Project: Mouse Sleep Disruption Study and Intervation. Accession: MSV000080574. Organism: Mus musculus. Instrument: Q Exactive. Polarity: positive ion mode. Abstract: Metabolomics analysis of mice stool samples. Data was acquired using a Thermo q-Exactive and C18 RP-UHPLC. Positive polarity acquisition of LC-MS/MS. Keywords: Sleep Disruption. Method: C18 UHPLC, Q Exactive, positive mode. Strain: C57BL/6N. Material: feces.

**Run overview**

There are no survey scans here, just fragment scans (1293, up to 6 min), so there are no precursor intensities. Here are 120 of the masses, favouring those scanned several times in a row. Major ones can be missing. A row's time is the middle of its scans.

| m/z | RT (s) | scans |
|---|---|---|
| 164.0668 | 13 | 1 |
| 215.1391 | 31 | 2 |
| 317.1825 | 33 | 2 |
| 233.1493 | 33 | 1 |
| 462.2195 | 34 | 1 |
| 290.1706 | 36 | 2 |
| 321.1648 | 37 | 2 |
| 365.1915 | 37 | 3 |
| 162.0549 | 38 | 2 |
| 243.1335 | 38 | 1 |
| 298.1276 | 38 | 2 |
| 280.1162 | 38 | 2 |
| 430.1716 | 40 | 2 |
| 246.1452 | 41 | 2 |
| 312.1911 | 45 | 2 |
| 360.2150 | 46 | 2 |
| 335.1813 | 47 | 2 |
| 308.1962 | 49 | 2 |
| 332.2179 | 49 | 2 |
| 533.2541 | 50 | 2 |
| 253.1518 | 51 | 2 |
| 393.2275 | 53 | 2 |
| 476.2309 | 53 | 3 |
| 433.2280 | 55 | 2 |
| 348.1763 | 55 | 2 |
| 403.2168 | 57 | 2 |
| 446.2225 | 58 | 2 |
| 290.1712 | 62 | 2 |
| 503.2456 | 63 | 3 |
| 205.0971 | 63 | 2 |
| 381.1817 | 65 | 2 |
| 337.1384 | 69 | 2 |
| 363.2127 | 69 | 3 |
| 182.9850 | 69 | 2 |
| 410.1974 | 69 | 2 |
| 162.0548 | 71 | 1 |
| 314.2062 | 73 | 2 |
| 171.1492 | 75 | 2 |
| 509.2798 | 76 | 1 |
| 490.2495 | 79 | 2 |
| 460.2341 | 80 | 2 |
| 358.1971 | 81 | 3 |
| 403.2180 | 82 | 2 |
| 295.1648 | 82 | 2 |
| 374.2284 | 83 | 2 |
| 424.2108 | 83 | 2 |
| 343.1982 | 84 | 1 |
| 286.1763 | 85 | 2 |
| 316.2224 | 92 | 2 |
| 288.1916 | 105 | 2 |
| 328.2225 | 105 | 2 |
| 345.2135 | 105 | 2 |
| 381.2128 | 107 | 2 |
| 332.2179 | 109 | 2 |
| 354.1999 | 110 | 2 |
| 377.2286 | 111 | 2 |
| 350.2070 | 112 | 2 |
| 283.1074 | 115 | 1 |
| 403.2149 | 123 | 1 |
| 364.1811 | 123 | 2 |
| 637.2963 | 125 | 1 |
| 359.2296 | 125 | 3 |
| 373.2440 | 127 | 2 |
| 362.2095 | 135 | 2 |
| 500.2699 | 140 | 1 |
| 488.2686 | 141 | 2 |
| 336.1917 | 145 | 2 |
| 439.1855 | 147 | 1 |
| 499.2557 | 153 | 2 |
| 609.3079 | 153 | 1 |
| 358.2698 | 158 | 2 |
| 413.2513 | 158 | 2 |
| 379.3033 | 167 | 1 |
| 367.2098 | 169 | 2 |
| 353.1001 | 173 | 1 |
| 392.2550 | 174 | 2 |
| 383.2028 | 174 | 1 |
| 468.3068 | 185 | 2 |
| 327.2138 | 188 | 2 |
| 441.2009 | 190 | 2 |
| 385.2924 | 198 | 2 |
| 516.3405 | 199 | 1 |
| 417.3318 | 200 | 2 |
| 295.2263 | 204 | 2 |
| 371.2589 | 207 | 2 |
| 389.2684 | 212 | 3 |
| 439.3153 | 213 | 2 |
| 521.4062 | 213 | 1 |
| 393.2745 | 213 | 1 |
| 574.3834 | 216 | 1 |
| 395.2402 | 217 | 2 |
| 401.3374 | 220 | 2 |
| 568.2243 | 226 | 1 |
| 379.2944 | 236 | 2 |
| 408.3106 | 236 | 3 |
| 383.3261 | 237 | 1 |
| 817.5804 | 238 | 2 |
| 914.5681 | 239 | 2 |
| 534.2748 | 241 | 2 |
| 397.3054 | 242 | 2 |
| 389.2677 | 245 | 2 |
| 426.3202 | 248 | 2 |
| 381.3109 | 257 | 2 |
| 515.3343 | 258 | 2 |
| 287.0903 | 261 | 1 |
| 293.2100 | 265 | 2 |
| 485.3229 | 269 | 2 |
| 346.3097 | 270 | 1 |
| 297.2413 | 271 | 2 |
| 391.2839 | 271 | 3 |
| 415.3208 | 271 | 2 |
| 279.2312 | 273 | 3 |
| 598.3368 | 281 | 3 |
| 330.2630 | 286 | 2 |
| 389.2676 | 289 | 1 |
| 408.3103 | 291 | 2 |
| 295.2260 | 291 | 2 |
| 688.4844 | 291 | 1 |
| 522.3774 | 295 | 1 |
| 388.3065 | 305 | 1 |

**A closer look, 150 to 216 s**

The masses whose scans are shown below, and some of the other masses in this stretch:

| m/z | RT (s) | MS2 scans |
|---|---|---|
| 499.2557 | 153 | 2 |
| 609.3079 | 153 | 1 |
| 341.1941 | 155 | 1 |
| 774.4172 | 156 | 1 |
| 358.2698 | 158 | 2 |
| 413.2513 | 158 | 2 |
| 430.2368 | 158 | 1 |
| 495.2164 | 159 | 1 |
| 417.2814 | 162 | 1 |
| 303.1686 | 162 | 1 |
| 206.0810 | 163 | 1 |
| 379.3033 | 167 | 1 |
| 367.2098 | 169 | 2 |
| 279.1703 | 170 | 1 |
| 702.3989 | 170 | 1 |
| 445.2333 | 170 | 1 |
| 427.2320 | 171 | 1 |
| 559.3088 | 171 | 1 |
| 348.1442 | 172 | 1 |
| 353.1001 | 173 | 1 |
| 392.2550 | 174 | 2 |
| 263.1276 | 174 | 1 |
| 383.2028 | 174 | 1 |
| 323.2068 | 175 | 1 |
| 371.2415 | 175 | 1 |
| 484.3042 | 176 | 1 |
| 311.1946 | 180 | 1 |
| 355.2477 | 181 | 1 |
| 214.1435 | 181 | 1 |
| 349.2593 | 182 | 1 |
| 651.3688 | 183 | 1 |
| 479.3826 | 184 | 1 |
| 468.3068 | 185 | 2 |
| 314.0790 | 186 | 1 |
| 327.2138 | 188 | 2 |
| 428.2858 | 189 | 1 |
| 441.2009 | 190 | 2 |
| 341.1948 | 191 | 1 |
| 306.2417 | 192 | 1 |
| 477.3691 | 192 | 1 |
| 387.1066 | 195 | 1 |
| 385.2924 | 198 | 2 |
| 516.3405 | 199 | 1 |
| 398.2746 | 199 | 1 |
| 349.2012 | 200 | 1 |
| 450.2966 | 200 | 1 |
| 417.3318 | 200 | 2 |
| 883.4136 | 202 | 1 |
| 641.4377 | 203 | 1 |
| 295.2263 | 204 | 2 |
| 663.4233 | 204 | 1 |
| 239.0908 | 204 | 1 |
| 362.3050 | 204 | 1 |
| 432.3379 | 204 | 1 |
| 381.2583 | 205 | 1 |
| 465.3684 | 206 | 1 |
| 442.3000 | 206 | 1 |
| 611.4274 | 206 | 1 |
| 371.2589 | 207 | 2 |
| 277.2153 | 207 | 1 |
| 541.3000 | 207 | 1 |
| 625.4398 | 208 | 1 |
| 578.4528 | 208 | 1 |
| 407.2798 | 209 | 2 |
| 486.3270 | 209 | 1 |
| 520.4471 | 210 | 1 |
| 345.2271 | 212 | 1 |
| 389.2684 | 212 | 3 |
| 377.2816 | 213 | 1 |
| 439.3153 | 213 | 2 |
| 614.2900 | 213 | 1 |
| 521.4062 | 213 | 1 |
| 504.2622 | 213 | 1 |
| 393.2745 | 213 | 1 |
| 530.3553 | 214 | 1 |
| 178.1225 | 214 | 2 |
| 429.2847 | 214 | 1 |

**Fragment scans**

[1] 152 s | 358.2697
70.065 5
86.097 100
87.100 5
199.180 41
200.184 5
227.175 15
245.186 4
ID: Likely formula C18H35N3O4 ([M+H]+, ion C18H36N3O4+). Confidence 0.99.
Structure candidates for C18H35N3O4 [M+H]+, most likely first: Leu-leu-leu, CC(C)CC(N)C(=O)NC(CC(C)C)C(=O)NC(CC(C)C)C(=O)O 15% | Ile-Ile-Ile, CCC(C)C(N)C(=O)NC(C(=O)NC(C(=O)O)C(C)CC)C(C)CC 4% | other 81%
Peak formulas, by exact mass: 70.065 C4H8N+ | 86.097 C5H12N+ | 199.180 C11H23N2O+ (loss of C7H13NO3) | 227.175 C12H23N2O2+ (loss of C6H13NO2) | 245.186 C12H25N2O3+ (loss of C6H11NO)

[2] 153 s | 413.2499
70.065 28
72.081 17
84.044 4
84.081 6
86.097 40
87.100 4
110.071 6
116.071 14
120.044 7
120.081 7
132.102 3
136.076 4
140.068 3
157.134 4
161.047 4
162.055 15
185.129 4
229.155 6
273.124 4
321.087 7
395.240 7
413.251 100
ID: Mass differences fit H2O to 395.240. Fragments with one fitting formula: 120.081 C8H10N+, 116.071 C5H10NO2+, 86.097 C5H12N+, 84.081 C5H10N+, 84.044 C4H6NO+, 72.081 C4H10N+, 70.065 C4H8N+. Commonly read as 120.081 (phenylalanine immonium), 86.097 (leucine or isoleucine immonium), 84.081 (lysine or pipecolate immonium), though other structures fit. No formula scored well. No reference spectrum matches.

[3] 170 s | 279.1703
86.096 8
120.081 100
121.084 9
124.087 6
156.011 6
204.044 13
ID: Likely formula C15H22N2O3 ([M+H]+, ion C15H23N2O3+). Confidence 0.98.
Structure candidates for C15H22N2O3 [M+H]+, most likely first: H-Phe-Leu-OH, CC(C)CC(NC(=O)C(N)Cc1ccccc1)C(=O)O 6% | Phenylalanylisoleucine, CCC(C)C(NC(=O)C(N)Cc1ccccc1)C(=O)O 4% | other 90%
Peak formulas, by exact mass: 86.096 C5H12N+ (loss of C10H11NO3) | 120.081 C8H10N+ (loss of C7H13NO3)

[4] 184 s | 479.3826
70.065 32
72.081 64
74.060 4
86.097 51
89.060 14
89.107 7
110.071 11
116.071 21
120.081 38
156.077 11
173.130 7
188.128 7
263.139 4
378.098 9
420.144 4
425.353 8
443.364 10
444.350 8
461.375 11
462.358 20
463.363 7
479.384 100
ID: Ion formula C28H51N2O4+; adduct and structure open. Confidence 1.00.
Peak formulas, by exact mass: 70.065 C4H8N+ | 72.081 C4H10N+ | 74.060 C3H8NO+ | 86.097 C5H12N+ | 89.107 C4H13N2+ | 116.071 C5H10NO2+ | 120.081 C8H10N+ | 188.128 C9H18NO3+ | 263.139 C14H19N2O3+ | 425.353 C28H45N2O+ (loss of 3 H2O) | 443.364 C28H47N2O2+ (loss of 2 H2O) | 444.350 C28H46NO3+ (loss of H2O + NH3) | 461.375 C28H49N2O3+ (loss of H2O) | 462.358 C28H48NO4+ (loss of NH3) | 479.384 C28H51N2O4+ precursor

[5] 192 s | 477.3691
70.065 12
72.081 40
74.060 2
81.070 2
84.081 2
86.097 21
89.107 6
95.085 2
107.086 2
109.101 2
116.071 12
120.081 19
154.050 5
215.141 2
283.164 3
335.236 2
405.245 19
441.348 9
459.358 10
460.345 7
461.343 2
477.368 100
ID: Likely formula C28H48N2O4 ([M+H]+, ion C28H49N2O4+). Confidence 0.77.
Peak formulas, by exact mass: 70.065 C4H8N+ | 72.081 C4H10N+ | 74.060 C3H8NO+ | 81.070 C6H9+ | 84.081 C5H10N+ | 86.097 C5H12N+ | 89.107 C4H13N2+ | 95.085 C7H11+ | 107.086 C8H11+ | 109.101 C8H13+ | 116.071 C5H10NO2+ | 120.081 C8H10N+ | 154.050 C7H8NO3+ | 283.164 C14H23N2O4+ (loss of C14H26) | 441.348 C28H45N2O2+ (loss of 2 H2O) | 459.358 C28H47N2O3+ (loss of H2O) | 477.368 C28H49N2O4+ precursor

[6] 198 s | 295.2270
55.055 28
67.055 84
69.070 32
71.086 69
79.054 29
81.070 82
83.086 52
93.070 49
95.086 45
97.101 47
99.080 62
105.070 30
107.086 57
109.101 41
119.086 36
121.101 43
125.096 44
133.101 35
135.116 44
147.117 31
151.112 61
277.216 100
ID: C18H30O3, seen as [M+H]+: FA 18:3;O.
Peak formulas, by exact mass: 55.055 C4H7+ | 67.055 C5H7+ | 69.070 C5H9+ | 71.086 C5H11+ | 79.054 C6H7+ | 81.070 C6H9+ | 83.086 C6H11+ | 93.070 C7H9+ | 95.086 C7H11+ | 97.101 C7H13+ (loss of C11H18O3) | 99.080 C6H11O+ (loss of C12H20O2) | 105.070 C8H9+ (loss of C10H22O3) | 107.086 C8H11+ (loss of C10H20O3) | 109.101 C8H13+ (loss of C10H18O3) | 119.086 C9H11+ (loss of C9H20O3) | 121.101 C9H13+ (loss of C9H18O3) | 125.096 C8H13O+ (loss of C10H18O2) | 133.101 C10H13+ (loss of C8H18O3) | 135.116 C10H15+ (loss of C8H16O3) | 147.117 C11H15+ (loss of C7H16O3) | 151.112 C10H15O+ (loss of C8H16O2) | 277.216 C18H29O2+ (loss of H2O)

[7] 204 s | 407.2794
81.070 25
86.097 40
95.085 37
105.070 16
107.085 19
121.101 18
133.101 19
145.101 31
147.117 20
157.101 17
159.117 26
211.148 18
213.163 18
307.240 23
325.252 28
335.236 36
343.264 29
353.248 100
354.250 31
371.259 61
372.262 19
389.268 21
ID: Mass differences fit H2O to 389.268, 2 H2O to 371.259, 3 H2O to 353.248, CH2O2 + H2O to 343.264. Fragments with one fitting formula: 159.117 C12H15+, 157.101 C12H13+, 147.117 C11H15+, 145.101 C11H13+, 133.101 C10H13+, 121.101 C9H13+, 107.085 C8H11+, 105.070 C8H9+, 95.085 C7H11+, 86.097 C5H12N+, 81.070 C6H9+. Commonly read as 86.097 (leucine or isoleucine immonium), though other structures fit. No formula scored well. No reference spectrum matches.

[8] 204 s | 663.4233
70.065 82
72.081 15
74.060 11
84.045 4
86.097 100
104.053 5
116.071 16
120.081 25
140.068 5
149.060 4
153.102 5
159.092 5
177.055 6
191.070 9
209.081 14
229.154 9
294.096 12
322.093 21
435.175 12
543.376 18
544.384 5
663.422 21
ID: Fragments with one fitting formula: 159.092 C10H11N2+, 120.081 C8H10N+, 116.071 C5H10NO2+, 86.097 C5H12N+, 74.060 C3H8NO+, 72.081 C4H10N+, 70.065 C4H8N+. Commonly read as 120.081 (phenylalanine immonium), 86.097 (leucine or isoleucine immonium), 70.065 (proline immonium), though other structures fit. No formula scored well. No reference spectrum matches.

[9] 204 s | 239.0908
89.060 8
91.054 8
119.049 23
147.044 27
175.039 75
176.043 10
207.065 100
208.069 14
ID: [M+H]+ of C12H14O5, probably Methyl sinapate, COC(=O)C=Cc1cc(OC)c(O)c(OC)c1. Confidence 0.76. Likely class: Cinnamic acids and derivatives.
Structure candidates for C12H14O5 [M+H]+, most likely first: Methyl sinapate, COC(=O)C=Cc1cc(OC)c(O)c(OC)c1 76% | methyl 5-hydroxy-4-methoxy-2-(1-methoxyethenyl)benzoate, C=C(OC)c1cc(OC)c(O)cc1C(=O)OC 7% | other 17%
Peak formulas, by exact mass: 89.060 C4H9O2+ (loss of C8H6O3) | 91.054 C7H7+ benzyl/tropylium | 119.049 C8H7O+ (loss of C4H8O4) | 147.044 C9H7O2+ coumaroyl acylium | 175.039 C10H7O3+ | 207.065 C11H11O4+ (loss of CH4O)

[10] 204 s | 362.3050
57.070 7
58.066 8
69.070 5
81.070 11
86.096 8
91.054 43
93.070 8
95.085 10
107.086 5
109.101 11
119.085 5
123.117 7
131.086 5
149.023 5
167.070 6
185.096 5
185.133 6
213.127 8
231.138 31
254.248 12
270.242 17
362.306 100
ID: Likely formula C23H40NO2 ([M]+, ion C23H40NO2+). Confidence 0.80.
Structure candidates for C23H40NO2 [M]+, most likely first: C[N+](C)(CCCCCCCCCCCCCC(=O)O)Cc1ccccc1 23% | other 77%
Peak formulas, by exact mass: 57.070 C4H9+ | 58.066 C3H8N+ | 69.070 C5H9+ | 81.070 C6H9+ | 86.096 C5H12N+ | 91.054 C7H7+ | 93.070 C7H9+ | 95.085 C7H11+ | 107.086 C8H11+ | 109.101 C8H13+ | 119.085 C9H11+ | 123.117 C9H15+ | 131.086 C10H11+ | 185.096 C13H13O+ | 185.133 C14H17+ | 254.248 C16H32NO+ (loss of C7H8O) | 270.242 C16H32NO2+ (loss of C7H8) | 362.306 C23H40NO2+ precursor

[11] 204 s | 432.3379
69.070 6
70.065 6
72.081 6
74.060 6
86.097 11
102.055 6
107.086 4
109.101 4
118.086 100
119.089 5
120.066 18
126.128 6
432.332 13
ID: Fragments with one fitting formula: 126.128 C8H16N+, 120.066 C4H10NO3+, 118.086 C5H12NO2+, 102.055 C4H8NO2+, 86.097 C5H12N+, 74.060 C3H8NO+, 72.081 C4H10N+, 70.065 C4H8N+, 69.070 C5H9+. No formula scored well. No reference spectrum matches.

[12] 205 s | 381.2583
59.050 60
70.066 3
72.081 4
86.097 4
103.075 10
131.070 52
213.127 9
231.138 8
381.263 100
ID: Fragments with one fitting formula: 86.097 C5H12N+, 72.081 C4H10N+, 70.066 C4H8N+, 59.050 C3H7O+. No formula scored well. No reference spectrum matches.

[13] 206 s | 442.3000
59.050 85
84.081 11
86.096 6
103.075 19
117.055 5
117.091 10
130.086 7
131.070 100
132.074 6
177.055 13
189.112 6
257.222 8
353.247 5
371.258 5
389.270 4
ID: Tentative composition C20H44NO9+. Confidence 0.50.
Peak formulas, by exact mass: 59.050 C3H7O+ | 103.075 C5H11O2+ | 117.055 C5H9O3+ | 117.091 C6H13O2+ | 131.070 C6H11O3+ | 177.055 C10H9O3+ | 189.112 C9H17O4+

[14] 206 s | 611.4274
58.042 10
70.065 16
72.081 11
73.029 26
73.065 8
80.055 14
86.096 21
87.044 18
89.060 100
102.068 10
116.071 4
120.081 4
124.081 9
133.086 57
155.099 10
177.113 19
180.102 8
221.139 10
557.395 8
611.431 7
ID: Fragments with one fitting formula: 89.060 C4H9O2+, 87.044 C4H7O2+, 86.096 C5H12N+, 73.065 C4H9O+, 73.029 C3H5O2+, 72.081 C4H10N+, 70.065 C4H8N+. Commonly read as 89.060 (polyethylene glycol unit), 86.096 (leucine or isoleucine immonium), 70.065 (proline immonium), though other structures fit. No formula scored well. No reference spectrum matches.

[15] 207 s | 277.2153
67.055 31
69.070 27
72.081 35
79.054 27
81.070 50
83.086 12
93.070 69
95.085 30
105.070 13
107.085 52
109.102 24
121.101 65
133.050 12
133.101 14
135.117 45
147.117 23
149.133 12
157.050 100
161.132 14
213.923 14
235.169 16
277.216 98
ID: Elutes with scan 6, and the two masses fit one molecule, C18H30O3, as [M+H]+ there and [M+H-H2O]+ here. The ion is then C18H29O2+.
Peak formulas, by exact mass: 67.055 C5H7+ | 69.070 C5H9+ | 79.054 C6H7+ (loss of C12H22O2) | 81.070 C6H9+ (loss of C12H20O2) | 83.086 C6H11+ (loss of C12H18O2) | 93.070 C7H9+ (loss of C11H20O2) | 95.085 C7H11+ (loss of C11H18O2) | 105.070 C8H9+ (loss of C10H20O2) | 107.085 C8H11+ (loss of C10H18O2) | 109.102 C8H13+ (loss of C10H16O2) | 121.101 C9H13+ (loss of C9H16O2) | 133.101 C10H13+ (loss of C8H16O2) | 135.117 C10H15+ (loss of C8H14O2) | 147.117 C11H15+ (loss of C7H14O2) | 149.133 C11H17+ (loss of C7H12O2) | 161.132 C12H17+ (loss of C6H12O2) | 235.169 C15H23O2+ (loss of C3H6) | 277.216 C18H29O2+ precursor

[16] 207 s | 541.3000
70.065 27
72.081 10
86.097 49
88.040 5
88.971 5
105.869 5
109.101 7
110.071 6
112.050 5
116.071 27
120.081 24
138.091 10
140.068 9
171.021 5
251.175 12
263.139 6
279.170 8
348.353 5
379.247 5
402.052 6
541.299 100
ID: Mass differences fit C6H10O5 to 379.247. Fragments with one fitting formula: 120.081 C8H10N+, 116.071 C5H10NO2+, 112.050 C4H6N3O+, 109.101 C8H13+, 88.040 C3H6NO2+, 86.097 C5H12N+, 72.081 C4H10N+, 70.065 C4H8N+. Commonly read as 120.081 (phenylalanine immonium), 86.097 (leucine or isoleucine immonium), 70.065 (proline immonium), though other structures fit. No formula scored well. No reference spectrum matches.

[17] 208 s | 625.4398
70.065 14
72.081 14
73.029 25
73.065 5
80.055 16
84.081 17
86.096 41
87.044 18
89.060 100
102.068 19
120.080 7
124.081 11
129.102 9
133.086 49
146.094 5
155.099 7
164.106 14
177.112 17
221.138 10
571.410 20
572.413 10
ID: Mass differences fit 3 H2O to 571.410. Formula candidates: C34H61N2O8+, score 0.87. Top candidate: [M+H]+ of C34H60N2O8. Assuming C34H61N2O8+: fragment formulas: 571.410 C34H55N2O5+, 164.106 C10H14NO+, 120.080 C8H10N+, 87.044 C4H7O2+, 86.096 C5H12N+, 84.081 C5H10N+, 73.065 C4H9O+, 73.029 C3H5O2+, 72.081 C4H10N+, 70.065 C4H8N+. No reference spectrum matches.

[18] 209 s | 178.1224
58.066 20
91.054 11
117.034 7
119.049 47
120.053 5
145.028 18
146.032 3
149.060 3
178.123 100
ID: Likely formula C11H16NO ([M]+, ion C11H16NO+). A better scan would help confirm this. Confidence 0.77.
Structure candidates for C11H16NO [M]+, most likely first: (3-formylphenyl)methyl-trimethylazanium, C[N+](C)(C)Cc1cccc(C=O)c1 23% | trimethyl(phenacyl)azanium, C[N+](C)(C)CC(=O)c1ccccc1 13% | (2-formylphenyl)methyl-trimethylazanium, C[N+](C)(C)Cc1ccccc1C=O 8% | (4-formylphenyl)methyl-trimethylazanium, C[N+](C)(C)Cc1ccc(C=O)cc1 3% | other 53%
Peak formulas, by exact mass: 58.066 C3H8N+ (loss of C8H8O) | 91.054 C7H7+ (loss of C4H9NO) | 119.049 C8H7O+ (loss of C3H9N) | 178.123 C11H16NO+ precursor

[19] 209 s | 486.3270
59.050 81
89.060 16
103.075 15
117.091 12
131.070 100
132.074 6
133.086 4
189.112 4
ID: Fragments with one fitting formula: 89.060 C4H9O2+, 59.050 C3H7O+. Commonly read as 89.060 (polyethylene glycol unit), though other structures fit. Formula candidates: C22H48NO10+, score 0.30. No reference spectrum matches.

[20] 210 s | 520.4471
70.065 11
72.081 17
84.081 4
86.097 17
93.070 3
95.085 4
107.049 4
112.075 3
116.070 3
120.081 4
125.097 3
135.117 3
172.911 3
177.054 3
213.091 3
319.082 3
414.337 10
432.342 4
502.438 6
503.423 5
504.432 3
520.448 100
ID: Tentative composition C31H58N3O3+. Confidence 0.57.
Peak formulas, by exact mass: 70.065 C4H8N+ | 72.081 C4H10N+ | 84.081 C5H10N+ | 86.097 C5H12N+ | 93.070 C7H9+ | 95.085 C7H11+ | 107.049 C7H7O+ | 112.075 C6H10NO+ | 116.070 C5H10NO2+ | 120.081 C8H10N+ | 125.097 C8H13O+ | 135.117 C10H15+ | 177.054 C10H9O3+ | 213.091 C14H13O2+ | 502.438 C31H56N3O2+ (loss of H2O) | 503.423 C31H55N2O3+ (loss of NH3) | 504.432 C31H56N2O3+• | 520.448 C31H58N3O3+ precursor

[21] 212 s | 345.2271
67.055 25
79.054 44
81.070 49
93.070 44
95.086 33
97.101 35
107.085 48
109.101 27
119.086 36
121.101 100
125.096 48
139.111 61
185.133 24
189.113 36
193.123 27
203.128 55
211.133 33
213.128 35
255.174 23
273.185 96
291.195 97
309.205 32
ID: Mass differences fit 2 H2O to 309.205, 3 H2O to 291.195. Fragments with one fitting formula: 121.101 C9H13+, 119.086 C9H11+, 109.101 C8H13+, 107.085 C8H11+, 97.101 C7H13+, 95.086 C7H11+, 93.070 C7H9+, 81.070 C6H9+, 79.054 C6H7+, 67.055 C5H7+. No formula scored well. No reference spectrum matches.

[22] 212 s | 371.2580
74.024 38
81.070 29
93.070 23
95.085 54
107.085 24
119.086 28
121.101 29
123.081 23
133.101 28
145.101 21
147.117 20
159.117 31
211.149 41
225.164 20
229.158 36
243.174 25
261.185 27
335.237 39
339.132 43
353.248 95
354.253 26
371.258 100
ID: Likely formula C24H38O5 ([M+H-2H2O]+, ion C24H35O3+). Confidence 0.73.
Peak formulas, by exact mass: 81.070 C6H9+ | 93.070 C7H9+ | 95.085 C7H11+ | 107.085 C8H11+ | 119.086 C9H11+ | 121.101 C9H13+ | 123.081 C8H11O+ | 133.101 C10H13+ | 145.101 C11H13+ | 147.117 C11H15+ | 159.117 C12H15+ | 211.149 C16H19+ (loss of C8H16O3) | 225.164 C17H21+ (loss of C7H14O3) | 229.158 C16H21O+ (loss of C8H14O2) | 243.174 C17H23O+ (loss of C7H12O2) | 261.185 C17H25O2+ (loss of C7H10O) | 335.237 C24H31O+ (loss of 2 H2O) | 353.248 C24H33O2+ (loss of H2O) | 371.258 C24H35O3+ precursor

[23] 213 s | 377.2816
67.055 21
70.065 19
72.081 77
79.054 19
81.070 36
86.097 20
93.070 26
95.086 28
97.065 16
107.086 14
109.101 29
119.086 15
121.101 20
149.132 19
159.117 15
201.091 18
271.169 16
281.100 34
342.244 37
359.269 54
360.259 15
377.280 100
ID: Tentative composition C22H37N2O3+. Confidence 0.72.
Peak formulas, by exact mass: 67.055 C5H7+ | 70.065 C4H8N+ | 72.081 C4H10N+ | 79.054 C6H7+ | 81.070 C6H9+ | 86.097 C5H12N+ | 93.070 C7H9+ | 95.086 C7H11+ | 97.065 C6H9O+ | 107.086 C8H11+ | 109.101 C8H13+ | 119.086 C9H11+ | 121.101 C9H13+ | 149.132 C11H17+ | 159.117 C12H15+ | 201.091 C13H13O2+ | 342.244 C22H32NO2+ (loss of H2O + NH3) | 359.269 C22H35N2O2+ (loss of H2O) | 377.280 C22H37N2O3+ precursor

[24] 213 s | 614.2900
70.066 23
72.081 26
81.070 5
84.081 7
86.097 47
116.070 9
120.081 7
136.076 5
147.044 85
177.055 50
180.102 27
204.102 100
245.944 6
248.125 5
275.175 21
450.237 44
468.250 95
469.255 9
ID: Fragments with one fitting formula: 120.081 C8H10N+, 116.070 C5H10NO2+, 86.097 C5H12N+, 84.081 C5H10N+, 81.070 C6H9+, 72.081 C4H10N+, 70.066 C4H8N+. Commonly read as 86.097 (leucine or isoleucine immonium), 70.066 (proline immonium), though other structures fit. No formula scored well. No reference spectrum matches.

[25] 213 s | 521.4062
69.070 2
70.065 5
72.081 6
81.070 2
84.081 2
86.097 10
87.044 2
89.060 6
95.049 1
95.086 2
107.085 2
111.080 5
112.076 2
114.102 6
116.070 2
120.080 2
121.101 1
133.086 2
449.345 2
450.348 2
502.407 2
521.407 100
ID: Likely formula C29H52N4O4 ([M+H]+, ion C29H53N4O4+). A better scan would help confirm this. Confidence 0.89.
Structure candidates for C29H52N4O4 [M+H]+, most likely first: CC(CCC(=O)NCCCCNC(=N)N)C1CCC2C3C(O)C(O)C4CC(O)CCC4(C)C3CCC12C (in silico) 12% | other 88%
Peak formulas, by exact mass: 69.070 C5H9+ | 70.065 C4H8N+ | 72.081 C4H10N+ | 81.070 C6H9+ | 84.081 C5H10N+ | 86.097 C5H12N+ | 87.044 C4H7O2+ | 95.049 C6H7O+ | 95.086 C7H11+ | 107.085 C8H11+ | 111.080 C7H11O+ | 112.076 C6H10NO+ | 114.102 C5H12N3+ | 116.070 C5H10NO2+ | 120.080 C8H10N+ | 121.101 C9H13+ | 450.348 C29H44N3O+ | 521.407 C29H53N4O4+ precursor

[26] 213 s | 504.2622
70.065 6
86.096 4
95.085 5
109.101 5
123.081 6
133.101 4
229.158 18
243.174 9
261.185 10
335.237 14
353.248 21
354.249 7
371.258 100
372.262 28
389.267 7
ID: Ion formula C24H42NO8S+; adduct and structure open.

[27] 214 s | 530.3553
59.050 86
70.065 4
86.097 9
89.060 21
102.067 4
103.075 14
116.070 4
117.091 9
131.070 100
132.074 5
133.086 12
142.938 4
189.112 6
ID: Tentative composition C24H52NO11+. Confidence 0.61.
Peak formulas, by exact mass: 59.050 C3H7O+ | 89.060 C4H9O2+ | 103.075 C5H11O2+ | 117.091 C6H13O2+ | 131.070 C6H11O3+ | 133.086 C6H13O3+ | 189.112 C9H17O4+

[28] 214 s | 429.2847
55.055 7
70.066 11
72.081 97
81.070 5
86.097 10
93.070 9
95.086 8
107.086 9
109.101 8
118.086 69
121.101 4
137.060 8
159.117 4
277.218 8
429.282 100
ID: Fragments with one fitting formula: 118.086 C5H12NO2+, 109.101 C8H13+, 107.086 C8H11+, 95.086 C7H11+, 93.070 C7H9+, 86.097 C5H12N+, 72.081 C4H10N+, 70.066 C4H8N+, 55.055 C4H7+. Formula candidates: C24H37N4O3+, score 0.12. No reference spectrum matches.

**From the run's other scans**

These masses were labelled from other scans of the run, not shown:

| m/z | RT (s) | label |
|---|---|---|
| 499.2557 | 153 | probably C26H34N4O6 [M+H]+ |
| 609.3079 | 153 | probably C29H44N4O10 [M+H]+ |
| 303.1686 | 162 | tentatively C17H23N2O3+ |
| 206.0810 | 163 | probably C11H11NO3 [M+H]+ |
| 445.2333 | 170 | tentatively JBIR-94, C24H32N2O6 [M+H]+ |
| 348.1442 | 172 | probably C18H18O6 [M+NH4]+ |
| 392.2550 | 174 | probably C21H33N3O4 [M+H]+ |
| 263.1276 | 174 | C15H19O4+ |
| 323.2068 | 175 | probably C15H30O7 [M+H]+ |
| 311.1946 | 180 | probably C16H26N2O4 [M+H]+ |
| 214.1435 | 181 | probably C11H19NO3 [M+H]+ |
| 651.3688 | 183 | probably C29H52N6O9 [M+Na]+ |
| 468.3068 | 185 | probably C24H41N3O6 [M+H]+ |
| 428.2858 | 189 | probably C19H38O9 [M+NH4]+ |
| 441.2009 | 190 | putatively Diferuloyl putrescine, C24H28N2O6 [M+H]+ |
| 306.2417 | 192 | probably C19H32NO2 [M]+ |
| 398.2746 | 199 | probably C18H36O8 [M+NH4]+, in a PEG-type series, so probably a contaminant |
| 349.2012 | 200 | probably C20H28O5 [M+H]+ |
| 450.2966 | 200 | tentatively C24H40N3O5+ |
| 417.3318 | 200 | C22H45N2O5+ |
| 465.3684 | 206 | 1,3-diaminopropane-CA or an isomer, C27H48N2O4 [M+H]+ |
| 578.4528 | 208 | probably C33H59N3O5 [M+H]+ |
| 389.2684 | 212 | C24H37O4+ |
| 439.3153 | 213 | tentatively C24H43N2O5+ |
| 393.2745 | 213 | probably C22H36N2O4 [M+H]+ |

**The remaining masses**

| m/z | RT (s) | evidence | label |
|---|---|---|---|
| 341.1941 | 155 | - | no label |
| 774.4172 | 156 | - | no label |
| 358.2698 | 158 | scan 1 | probably C18H35N3O4 [M+H]+ |
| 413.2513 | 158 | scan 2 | no label |
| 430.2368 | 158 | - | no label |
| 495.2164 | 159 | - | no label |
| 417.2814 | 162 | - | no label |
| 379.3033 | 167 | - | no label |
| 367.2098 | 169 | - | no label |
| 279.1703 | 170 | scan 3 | probably C15H22N2O3 [M+H]+ |
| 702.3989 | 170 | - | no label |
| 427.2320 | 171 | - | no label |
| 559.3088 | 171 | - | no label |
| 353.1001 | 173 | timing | probably [M+Na]+ of the molecule that gives 348.1442 (C18H18O6) |
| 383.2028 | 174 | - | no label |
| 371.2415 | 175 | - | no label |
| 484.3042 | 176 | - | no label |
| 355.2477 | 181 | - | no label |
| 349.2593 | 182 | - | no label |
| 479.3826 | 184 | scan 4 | C28H51N2O4+ |
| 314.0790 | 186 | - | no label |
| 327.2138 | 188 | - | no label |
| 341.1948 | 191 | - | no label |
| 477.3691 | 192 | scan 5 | probably C28H48N2O4 [M+H]+ |
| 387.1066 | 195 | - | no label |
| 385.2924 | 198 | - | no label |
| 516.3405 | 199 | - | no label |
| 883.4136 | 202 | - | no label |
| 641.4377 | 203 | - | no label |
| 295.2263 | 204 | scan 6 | putatively FA 18:3;O, C18H30O3 [M+H]+ |
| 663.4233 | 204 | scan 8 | no label |
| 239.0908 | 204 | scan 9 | likely Methyl sinapate, C12H14O5 [M+H]+ |
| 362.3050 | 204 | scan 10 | probably C23H40NO2 [M]+ |
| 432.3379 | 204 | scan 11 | no label |
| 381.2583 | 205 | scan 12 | no label |
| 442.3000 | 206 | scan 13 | tentatively C20H44NO9+, in a PEG-type series, so probably a contaminant |
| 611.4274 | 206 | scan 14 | no label |
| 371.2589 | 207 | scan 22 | probably C24H38O5 [M+H-2H2O]+ |
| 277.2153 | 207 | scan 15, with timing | probably [M+H-H2O]+ of the molecule that gives 295.2263 (putatively FA 18:3;O) |
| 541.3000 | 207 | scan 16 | no label |
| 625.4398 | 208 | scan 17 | no label |
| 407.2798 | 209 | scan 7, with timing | probably [M+H]+ of the molecule that gives 371.2589 (C24H38O5) |
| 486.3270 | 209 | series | probably an ethoxylated polymer, in a series 44.026 Da apart in neutral mass |
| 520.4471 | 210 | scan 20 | tentatively C31H58N3O3+ |
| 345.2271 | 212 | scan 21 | no label |
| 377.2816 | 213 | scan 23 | tentatively C22H37N2O3+ |
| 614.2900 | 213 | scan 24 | no label |
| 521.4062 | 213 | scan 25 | probably C29H52N4O4 [M+H]+ |
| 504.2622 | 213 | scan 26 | probably C24H42NO8S+ |
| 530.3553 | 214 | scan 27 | tentatively C24H52NO11+, in a PEG-type series, so probably a contaminant |
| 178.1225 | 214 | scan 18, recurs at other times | probably C11H16NO [M]+ (perhaps background, or a peak's tail) |
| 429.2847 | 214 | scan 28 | no label |

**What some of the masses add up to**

- At 172 s, 2 masses probably come from one molecule, C18H18O6: 348.1442 [M+NH4]+ and 353.1001 [M+Na]+.
- At 204 s, 2 masses probably come from one molecule, putatively FA 18:3;O (C18H30O3): 295.2263 [M+H]+ and 277.2153 [M+H-H2O]+.
- At 207 s, 2 masses probably come from one molecule, C24H38O5: 371.2589 [M+H-2H2O]+ and 407.2798 [M+H]+.